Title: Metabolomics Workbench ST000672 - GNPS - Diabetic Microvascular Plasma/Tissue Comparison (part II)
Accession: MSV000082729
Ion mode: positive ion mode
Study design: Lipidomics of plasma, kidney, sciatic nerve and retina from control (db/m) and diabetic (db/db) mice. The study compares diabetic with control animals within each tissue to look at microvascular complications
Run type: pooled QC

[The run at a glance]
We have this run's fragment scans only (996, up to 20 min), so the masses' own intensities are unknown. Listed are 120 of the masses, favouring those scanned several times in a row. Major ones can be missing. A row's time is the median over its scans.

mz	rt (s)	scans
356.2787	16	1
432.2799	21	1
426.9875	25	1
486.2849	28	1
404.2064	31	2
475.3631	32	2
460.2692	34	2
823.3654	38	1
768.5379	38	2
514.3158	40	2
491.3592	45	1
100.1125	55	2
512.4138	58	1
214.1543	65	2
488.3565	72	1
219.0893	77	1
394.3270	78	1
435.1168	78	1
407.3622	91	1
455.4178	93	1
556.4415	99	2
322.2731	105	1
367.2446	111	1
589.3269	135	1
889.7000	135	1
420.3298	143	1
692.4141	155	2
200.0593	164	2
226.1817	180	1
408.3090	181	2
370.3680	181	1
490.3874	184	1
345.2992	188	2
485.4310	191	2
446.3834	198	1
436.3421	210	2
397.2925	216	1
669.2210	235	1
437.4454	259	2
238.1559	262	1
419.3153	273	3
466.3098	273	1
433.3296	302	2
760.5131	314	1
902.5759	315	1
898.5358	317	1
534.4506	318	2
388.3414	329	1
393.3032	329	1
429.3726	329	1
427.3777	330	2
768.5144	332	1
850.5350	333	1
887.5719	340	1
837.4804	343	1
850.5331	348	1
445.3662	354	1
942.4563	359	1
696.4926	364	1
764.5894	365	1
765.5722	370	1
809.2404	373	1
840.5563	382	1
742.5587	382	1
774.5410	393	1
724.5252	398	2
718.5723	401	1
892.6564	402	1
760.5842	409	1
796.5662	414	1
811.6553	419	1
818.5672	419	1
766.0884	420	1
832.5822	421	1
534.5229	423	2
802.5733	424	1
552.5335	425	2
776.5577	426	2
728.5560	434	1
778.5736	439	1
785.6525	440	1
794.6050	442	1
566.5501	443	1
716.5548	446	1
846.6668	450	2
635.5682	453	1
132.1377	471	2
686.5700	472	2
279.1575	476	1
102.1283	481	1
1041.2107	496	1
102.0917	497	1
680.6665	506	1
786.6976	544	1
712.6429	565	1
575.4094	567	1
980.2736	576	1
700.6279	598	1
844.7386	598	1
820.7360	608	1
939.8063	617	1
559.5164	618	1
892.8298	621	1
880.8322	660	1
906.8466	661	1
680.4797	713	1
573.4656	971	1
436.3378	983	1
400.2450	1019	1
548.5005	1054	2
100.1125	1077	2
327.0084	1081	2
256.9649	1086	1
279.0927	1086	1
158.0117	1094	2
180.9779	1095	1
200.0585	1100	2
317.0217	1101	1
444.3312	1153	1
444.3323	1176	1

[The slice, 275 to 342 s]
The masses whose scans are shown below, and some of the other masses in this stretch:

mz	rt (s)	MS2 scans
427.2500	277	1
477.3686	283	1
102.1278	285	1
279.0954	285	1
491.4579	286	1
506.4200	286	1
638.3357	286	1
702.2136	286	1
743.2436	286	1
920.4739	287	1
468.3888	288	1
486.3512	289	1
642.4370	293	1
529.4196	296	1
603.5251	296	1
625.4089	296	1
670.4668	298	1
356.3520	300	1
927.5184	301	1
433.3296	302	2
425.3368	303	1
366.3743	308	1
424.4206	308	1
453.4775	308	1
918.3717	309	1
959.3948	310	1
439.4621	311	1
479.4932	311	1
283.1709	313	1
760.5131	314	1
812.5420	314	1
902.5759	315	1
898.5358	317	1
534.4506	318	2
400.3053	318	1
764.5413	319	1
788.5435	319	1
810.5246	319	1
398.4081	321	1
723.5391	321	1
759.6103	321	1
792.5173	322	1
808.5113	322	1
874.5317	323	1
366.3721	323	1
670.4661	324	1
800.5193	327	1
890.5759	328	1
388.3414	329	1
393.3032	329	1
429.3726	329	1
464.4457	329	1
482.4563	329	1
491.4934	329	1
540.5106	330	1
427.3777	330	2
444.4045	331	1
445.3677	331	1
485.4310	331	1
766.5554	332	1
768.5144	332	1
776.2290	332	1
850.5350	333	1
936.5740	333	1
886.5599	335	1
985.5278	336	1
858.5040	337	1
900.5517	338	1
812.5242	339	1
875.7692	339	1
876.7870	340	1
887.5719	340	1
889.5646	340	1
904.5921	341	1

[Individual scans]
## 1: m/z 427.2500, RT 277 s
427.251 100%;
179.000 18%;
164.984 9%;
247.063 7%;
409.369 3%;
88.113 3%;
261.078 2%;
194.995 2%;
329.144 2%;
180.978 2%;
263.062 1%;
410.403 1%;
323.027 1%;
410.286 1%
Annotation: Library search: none. Formula candidates: C26H36ClN2O+ 0.08.

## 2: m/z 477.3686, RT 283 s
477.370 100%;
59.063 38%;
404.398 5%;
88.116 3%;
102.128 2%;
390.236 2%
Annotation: Best ion formula, uncertain: C28H49N2O4+. Another ion of the same compound would help confirm this.

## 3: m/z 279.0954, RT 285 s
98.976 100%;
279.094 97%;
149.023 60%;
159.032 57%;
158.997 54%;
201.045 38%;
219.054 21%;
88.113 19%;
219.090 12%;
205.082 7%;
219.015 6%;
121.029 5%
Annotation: Ion formula C18H16OP+; adduct and structure open. Some main peaks are unassigned, so the spectrum may be mixed.

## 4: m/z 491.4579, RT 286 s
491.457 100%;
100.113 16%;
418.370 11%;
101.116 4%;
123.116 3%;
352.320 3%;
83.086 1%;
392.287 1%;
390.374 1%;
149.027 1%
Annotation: Tentatively CCCCCCCCCCCCCCCCCCC1CC(=O)N(C2CC(C)(C)NC(C)(C)C2)C1=O or a related isomer (C31H58N2O2, [M+H]+).
Assigned peaks: 83.086 C6H11+ | 100.113 C6H14N+ | 123.116 C9H15+ | 352.320 C22H42NO2+ | 390.374 C26H48NO+ | 418.370 C27H48NO2+ (C4H11N lost) | 491.457 C31H59N2O2+ (precursor)

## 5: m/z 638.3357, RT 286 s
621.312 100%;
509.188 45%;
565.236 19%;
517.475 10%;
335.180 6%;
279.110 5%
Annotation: Best ion formula, uncertain: C33H54NO7P2+.
Assigned peaks: 335.180 C26H23+ | 509.188 C25H35O7P2+ | 621.312 C33H51O7P2+ (NH3 lost)
Candidates for C33H50O7P2 [M+NH4]+, with the chance of each: CC(C)(C)c1ccc(OP2OCC3(CO2)COP(=O)(Oc2ccc(C(C)(C)C)cc2C(C)(C)C)OC3)c(C(C)(C)C)c1, p=0.39 | other, p=0.61

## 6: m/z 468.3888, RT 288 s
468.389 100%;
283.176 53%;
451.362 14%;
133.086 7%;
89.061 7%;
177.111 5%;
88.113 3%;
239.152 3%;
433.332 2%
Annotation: Tentatively Hexaethylene glycol monododecyl ether, CCCCCCCCCCCCOCCOCCOCCOCCOCCOCCO or a related isomer (C24H50O7, [M+NH4]+). Likely class: Organooxygen compounds.
Assigned peaks: 283.176 C12H27O7+ | 451.362 C24H51O7+ (NH3 lost) | 468.389 C24H54NO7+ (precursor)
Candidates for C24H50O7 [M+NH4]+, with the chance of each: Hexaethylene glycol monododecyl ether, CCCCCCCCCCCCOCCOCCOCCOCCOCCOCCO, p=0.27 | CCCCCCCCCCC(C)OCCOCCOCCOCCOCCOCCO (in silico), p=0.04 | CCCCCCCC(CCCC)OCCOCCOCCOCCOCCOCCO, p=0.03 | other, p=0.66

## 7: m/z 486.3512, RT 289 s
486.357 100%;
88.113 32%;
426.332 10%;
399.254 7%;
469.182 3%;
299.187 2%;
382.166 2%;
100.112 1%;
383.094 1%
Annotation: Best ion formula, uncertain: C28H49NNaO4+. Another ion of the same compound would help confirm this.
Assigned peaks: 88.113 C5H14N+ | 100.112 C6H14N+ | 426.332 C26H45NNaO2+ (C2H4O2 lost) | 486.357 C28H49NNaO4+ (precursor)

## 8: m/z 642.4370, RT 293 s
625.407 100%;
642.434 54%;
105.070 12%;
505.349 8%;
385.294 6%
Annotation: Best ion formula, uncertain: C38H60NO7+.
Assigned peaks: 105.070 C8H9+ | 385.294 C22H41O5+ | 505.349 C30H49O6+ | 625.407 C38H57O7+ (NH3 lost) | 642.434 C38H60NO7+ (precursor)
Candidates for C38H56O7 [M+NH4]+, with the chance of each: CCCCCCCCCCCCCCCC(=O)OCC(O)C1OC(c2ccc(C)cc2)OC2COC(c3ccc(C)cc3)OC21 (in silico), p=0.10 | other, p=0.90

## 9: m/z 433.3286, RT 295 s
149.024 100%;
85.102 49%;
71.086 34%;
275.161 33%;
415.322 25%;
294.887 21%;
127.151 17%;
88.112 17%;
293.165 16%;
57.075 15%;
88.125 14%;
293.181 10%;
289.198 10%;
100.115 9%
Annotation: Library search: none. No confident formula. Fragments with one fitting formula: 88.112 C5H14N+, 85.102 C6H13+, 71.086 C5H11+.

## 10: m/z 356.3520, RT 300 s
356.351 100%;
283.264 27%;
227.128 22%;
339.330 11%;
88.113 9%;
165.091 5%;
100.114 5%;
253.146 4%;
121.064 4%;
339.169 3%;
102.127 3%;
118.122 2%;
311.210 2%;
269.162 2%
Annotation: Ion formula C22H46NO2+; adduct and structure open. A better scan would help confirm this.

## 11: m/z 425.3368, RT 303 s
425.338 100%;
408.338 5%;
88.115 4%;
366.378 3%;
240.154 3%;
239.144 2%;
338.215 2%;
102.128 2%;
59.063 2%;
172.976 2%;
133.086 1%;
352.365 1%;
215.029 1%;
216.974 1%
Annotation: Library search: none. No confident formula. Fragments with one fitting formula: 133.086 C6H13O3+, 102.128 C6H16N+. Often a marker: 133.086 (polyethylene glycol unit); isomers are possible.

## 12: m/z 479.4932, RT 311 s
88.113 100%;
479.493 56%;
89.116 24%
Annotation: Ion C31H63N2O+, likely [M+H]+ of C31H62N2O; structure open.
Assigned peaks: 88.113 C5H14N+ | 479.493 C31H63N2O+ (precursor)
Candidates for C31H62N2O [M+H]+, with the chance of each: CCCCCCCCCCCCCCCCCCCCCC(=O)NC1CC(C)(C)NC(C)(C)C1 (in silico), p=0.22 | other, p=0.78

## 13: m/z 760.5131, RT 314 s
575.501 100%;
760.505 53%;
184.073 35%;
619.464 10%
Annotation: phosphatidylserine; PS 34:2; C40H74NO10P; [M+H]+.
Assigned peaks: 575.501 C37H67O4+ | 760.505 C40H75NO10P+ (precursor)

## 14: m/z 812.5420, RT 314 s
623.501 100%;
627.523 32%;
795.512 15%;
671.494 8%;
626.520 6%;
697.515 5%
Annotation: Ion formula C44H79NO10P+; adduct and structure open. Likely class: Glycerophospholipids.
Assigned peaks: 697.515 C40H74O7P+ | 795.512 C44H76O10P+ (NH3 lost)

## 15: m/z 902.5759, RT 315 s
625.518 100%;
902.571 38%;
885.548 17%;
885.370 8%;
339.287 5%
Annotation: Level 3: PI 38:5 | C47H81O13P | [M+NH4]+. Only the total of carbons and double bonds is known.
Assigned peaks: 339.287 C21H39O3+ | 885.548 C47H82O13P+ (NH3 lost) | 902.571 C47H85NO13P+ (precursor)

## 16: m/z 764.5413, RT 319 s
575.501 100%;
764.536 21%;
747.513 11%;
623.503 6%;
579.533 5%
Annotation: Lipid: PG 34:2 (C40H75O10P, [M+NH4]+). Sum composition; the individual chains are not resolved.
Assigned peaks: 575.501 C37H67O4+ | 579.533 C37H71O4+ | 623.503 C34H72O7P+ | 747.513 C40H76O10P+ (NH3 lost) | 764.536 C40H79NO10P+ (precursor)

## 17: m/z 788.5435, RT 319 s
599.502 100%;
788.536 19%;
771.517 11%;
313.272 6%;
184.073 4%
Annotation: Lipid: PG 36:4 (C42H75O10P, [M+NH4]+).
Assigned peaks: 313.272 C19H37O3+ | 599.502 C39H67O4+ | 771.517 C42H76O10P+ (NH3 lost) | 788.536 C42H79NO10P+ (precursor)

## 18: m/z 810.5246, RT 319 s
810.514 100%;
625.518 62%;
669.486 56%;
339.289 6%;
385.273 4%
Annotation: phosphatidylserine; PS 38:5; C44H76NO10P; [M+H]+.
Assigned peaks: 339.289 C21H39O3+ | 669.486 C38H70O7P+

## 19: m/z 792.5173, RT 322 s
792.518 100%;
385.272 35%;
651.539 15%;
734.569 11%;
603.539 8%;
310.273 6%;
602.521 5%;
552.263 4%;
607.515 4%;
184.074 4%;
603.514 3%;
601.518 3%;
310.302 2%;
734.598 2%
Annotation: Best ion formula, uncertain: C44H75NO9P+. Another ion of the same compound would help confirm this.
Assigned peaks: 310.273 C19H36NO2+ | 601.518 C39H69O4+ | 651.539 C43H71O4+ | 792.518 C44H75NO9P+ (precursor)

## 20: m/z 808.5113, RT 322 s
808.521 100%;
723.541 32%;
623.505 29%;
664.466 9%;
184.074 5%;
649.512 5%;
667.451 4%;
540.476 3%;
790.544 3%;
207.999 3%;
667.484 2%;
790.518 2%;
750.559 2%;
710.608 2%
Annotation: Lipid: PS 38:6 (C44H74NO10P, [M+H]+).
Assigned peaks: 540.476 C36H62NO2+ | 667.484 C42H68O4P+ | 808.521 C44H75NO10P+ (precursor)

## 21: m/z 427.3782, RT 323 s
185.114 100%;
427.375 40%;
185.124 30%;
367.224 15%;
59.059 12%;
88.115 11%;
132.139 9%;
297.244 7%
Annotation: Ion formula C26H51O4+; adduct and structure open. A better scan would help confirm this.

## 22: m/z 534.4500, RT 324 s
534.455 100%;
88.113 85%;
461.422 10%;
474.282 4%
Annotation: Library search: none. Formula candidates: C33H60NO4+ 0.53. Fragments with one fitting formula: 88.113 C5H14N+.

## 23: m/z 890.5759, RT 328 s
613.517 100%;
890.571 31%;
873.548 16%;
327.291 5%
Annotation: PI 37:4, C46H81O13P, [M+NH4]+; phosphatidylinositol by its class-specific fragments.
Assigned peaks: 327.291 C20H39O3+ | 613.517 C40H69O4+ | 873.548 C46H82O13P+ (NH3 lost) | 890.571 C46H85NO13P+ (precursor)

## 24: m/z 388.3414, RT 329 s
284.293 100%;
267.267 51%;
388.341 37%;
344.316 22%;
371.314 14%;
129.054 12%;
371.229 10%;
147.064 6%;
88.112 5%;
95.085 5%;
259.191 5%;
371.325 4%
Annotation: Ion formula C22H46NO4+; adduct and structure open.
Assigned peaks: 95.085 C7H11+ | 129.054 C6H9O3+ | 147.064 C6H11O4+ | 259.191 C14H27O4+ | 267.267 C18H35O+ | 284.293 C18H38NO+ | 344.316 C20H42NO3+ (C2H4O lost) | 371.314 C22H43O4+ (NH3 lost) | 388.341 C22H46NO4+ (precursor)

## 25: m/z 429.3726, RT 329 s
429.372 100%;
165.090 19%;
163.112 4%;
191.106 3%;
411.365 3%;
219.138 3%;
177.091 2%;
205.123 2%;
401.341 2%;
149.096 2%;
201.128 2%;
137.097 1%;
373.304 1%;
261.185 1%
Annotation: Ion formula C29H49O2+; adduct and structure open.
Assigned peaks: 137.097 C9H13O+ | 149.096 C10H13O+ | 163.112 C11H15O+ | 165.090 C10H13O2+ | 177.091 C11H13O2+ | 191.106 C12H15O2+ | 201.128 C14H17O+ | 205.123 C13H17O2+ | 219.138 C14H19O2+ | 261.185 C17H25O2+ | 401.341 C27H45O2+ (C2H4 lost) | 411.365 C29H47O+ (H2O lost) | 429.372 C29H49O2+ (precursor)

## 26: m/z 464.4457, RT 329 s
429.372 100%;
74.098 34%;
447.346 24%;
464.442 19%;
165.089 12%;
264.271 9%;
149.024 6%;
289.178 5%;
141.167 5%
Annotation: Ion formula C30H58NO2+; adduct and structure open. Another ion of the same compound would help confirm this. Some main peaks are unassigned, so the spectrum may be mixed.

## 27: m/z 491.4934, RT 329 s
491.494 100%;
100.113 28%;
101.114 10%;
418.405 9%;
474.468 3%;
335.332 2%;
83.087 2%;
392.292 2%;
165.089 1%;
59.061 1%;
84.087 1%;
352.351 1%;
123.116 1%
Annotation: Ion C32H63N2O+, likely [M+H]+ of C32H62N2O; structure open.
Assigned peaks: 59.061 C2H7N2+ | 83.087 C6H11+ | 100.113 C6H14N+ | 123.116 C9H15+ | 335.332 C23H43O+ | 418.405 C28H52NO+ (C4H11N lost) | 474.468 C32H60NO+ (NH3 lost) | 491.494 C32H63N2O+ (precursor)
Candidates for C32H62N2O [M+H]+, with the chance of each: CCCCCCCCC=CCCCCCCCCCCCCC(=O)NC1CC(C)(C)NC(C)(C)C1 (in silico), p=0.13 | other, p=0.87

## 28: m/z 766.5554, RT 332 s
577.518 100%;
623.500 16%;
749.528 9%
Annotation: Level 3: PG 34:1 | C40H77O10P | [M+NH4]+.
Assigned peaks: 577.518 C37H69O4+ | 623.500 C34H72O7P+ | 749.528 C40H78O10P+ (NH3 lost)

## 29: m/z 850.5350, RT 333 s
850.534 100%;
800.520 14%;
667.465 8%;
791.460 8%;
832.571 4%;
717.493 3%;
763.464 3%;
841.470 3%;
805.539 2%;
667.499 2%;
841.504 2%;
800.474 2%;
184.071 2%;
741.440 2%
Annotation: Ion C48H78NNaO8P+, likely [M+Na]+ of C48H78NO8P; structure open. Likely class: Glycerophospholipids. A better scan would help confirm this.
Assigned peaks: 791.460 C45H69NaO8P+ (C3H9N lost) | 805.539 C47H77NNaO6P+• | 850.534 C48H78NNaO8P+ (precursor)

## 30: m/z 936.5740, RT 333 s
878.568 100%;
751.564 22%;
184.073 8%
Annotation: Probably PS 48:12, C54H82NO10P, as [M+H]+.
Assigned peaks: 184.073 C5H15NO4P+ | 878.568 C52H81NO8P+ (C2H2O2 lost)

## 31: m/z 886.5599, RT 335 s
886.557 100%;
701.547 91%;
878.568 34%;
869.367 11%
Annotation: PS 44:9, C50H80NO10P, [M+H]+; phosphatidylserine by its class-specific fragments.

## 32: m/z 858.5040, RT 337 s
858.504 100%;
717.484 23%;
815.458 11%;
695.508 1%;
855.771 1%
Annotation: Tentatively the lipid PE 44:12 (C49H74NO8P, [M+Na]+).
Assigned peaks: 717.484 C47H66NaO4+ | 815.458 C47H69NaO8P+ (C2H5N lost) | 858.504 C49H74NNaO8P+ (precursor)

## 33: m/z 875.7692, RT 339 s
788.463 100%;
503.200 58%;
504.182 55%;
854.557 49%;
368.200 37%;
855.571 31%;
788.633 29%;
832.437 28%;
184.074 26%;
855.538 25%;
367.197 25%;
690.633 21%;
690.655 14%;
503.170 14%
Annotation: Best ion formula, uncertain: C50H103N2O9+. A better scan would help confirm this.

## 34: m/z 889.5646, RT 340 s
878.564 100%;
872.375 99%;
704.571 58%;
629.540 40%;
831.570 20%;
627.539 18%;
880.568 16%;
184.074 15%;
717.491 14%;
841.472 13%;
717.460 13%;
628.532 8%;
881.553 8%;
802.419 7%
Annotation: Best ion formula, uncertain: C47H84O13P+. What was isolated is the M+2 isotope of that ion.

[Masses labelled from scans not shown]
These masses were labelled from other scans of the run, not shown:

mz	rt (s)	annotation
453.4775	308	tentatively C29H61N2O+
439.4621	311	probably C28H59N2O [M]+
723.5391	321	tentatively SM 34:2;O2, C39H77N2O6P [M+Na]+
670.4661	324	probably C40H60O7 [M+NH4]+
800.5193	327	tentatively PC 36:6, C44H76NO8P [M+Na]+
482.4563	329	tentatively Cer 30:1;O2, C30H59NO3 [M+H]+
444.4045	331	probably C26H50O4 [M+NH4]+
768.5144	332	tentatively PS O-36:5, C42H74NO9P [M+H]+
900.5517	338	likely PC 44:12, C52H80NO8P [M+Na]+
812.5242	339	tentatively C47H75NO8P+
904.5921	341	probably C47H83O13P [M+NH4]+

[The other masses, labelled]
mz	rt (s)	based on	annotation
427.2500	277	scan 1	unassigned
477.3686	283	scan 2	tentatively C28H49N2O4+
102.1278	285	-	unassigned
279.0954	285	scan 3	probably C18H16OP+ (the spectrum may be mixed)
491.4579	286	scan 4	tentatively CCCCCCCCCCCCCCCCCCC1CC(=O)N(C2CC(C)(C)NC(C)(C)C2)C1=O or an isomer, C31H58N2O2 [M+H]+, usually a lab contaminant
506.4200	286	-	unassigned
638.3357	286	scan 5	tentatively C33H54NO7P2+
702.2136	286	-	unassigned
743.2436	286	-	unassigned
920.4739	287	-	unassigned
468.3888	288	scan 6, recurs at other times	tentatively Hexaethylene glycol monododecyl ether or an isomer, C24H50O7 [M+NH4]+, usually a lab contaminant (perhaps background, or a peak's tail)
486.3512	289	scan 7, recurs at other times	tentatively C28H49NNaO4+ (perhaps background, or a peak's tail)
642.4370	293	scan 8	tentatively C38H60NO7+
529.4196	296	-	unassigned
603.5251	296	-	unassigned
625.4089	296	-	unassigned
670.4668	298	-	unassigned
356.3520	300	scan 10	probably C22H46NO2+
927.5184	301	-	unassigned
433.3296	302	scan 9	unassigned
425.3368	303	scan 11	unassigned
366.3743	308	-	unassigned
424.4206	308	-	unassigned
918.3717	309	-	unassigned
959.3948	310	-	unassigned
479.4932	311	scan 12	probably C31H62N2O [M+H]+
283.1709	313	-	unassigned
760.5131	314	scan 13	PS 34:2, C40H74NO10P [M+H]+
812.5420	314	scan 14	C44H79NO10P+
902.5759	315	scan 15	PI 38:5, C47H81O13P [M+NH4]+
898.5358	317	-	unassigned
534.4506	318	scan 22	unassigned
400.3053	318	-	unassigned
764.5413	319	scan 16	PG 34:2 or its isomer BMP, C40H75O10P [M+NH4]+
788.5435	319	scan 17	PG 36:4 or its isomer BMP, C42H75O10P [M+NH4]+
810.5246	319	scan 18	PS 38:5, C44H76NO10P [M+H]+
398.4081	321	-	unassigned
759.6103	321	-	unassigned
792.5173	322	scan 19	tentatively C44H75NO9P+
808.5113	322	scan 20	PS 38:6, C44H74NO10P [M+H]+
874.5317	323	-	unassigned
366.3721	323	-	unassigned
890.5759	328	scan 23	PI 37:4, C46H81O13P [M+NH4]+
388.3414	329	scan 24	C22H46NO4+
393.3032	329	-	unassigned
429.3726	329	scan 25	C29H49O2+
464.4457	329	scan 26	probably C30H58NO2+ (the spectrum may be mixed)
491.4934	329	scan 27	probably C32H62N2O [M+H]+
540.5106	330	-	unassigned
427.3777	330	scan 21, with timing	probably [M+H]+ of the molecule that gives 444.4045 (C26H50O4)
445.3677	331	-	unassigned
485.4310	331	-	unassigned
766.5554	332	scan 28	PG 34:1 or its isomer BMP, C40H77O10P [M+NH4]+
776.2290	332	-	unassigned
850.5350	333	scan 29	probably C48H78NO8P [M+Na]+
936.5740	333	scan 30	likely PS 48:12, C54H82NO10P [M+H]+
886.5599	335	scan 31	PS 44:9, C50H80NO10P [M+H]+
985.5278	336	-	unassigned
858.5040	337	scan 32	tentatively PE 44:12, C49H74NO8P [M+Na]+
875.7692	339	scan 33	tentatively C50H103N2O9+
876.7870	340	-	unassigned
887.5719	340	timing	probably [M+H]+ of the molecule that gives 904.5921 (C47H83O13P)
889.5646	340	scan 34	perhaps an isotope peak of C47H84O13P+

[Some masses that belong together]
- At 331 s, 2 masses probably come from one molecule, C26H50O4: 444.4045 [M+NH4]+ and 427.3777 [M+H]+.
- At 341 s, 2 masses probably come from one molecule, C47H83O13P: 904.5921 [M+NH4]+ and 887.5719 [M+H]+.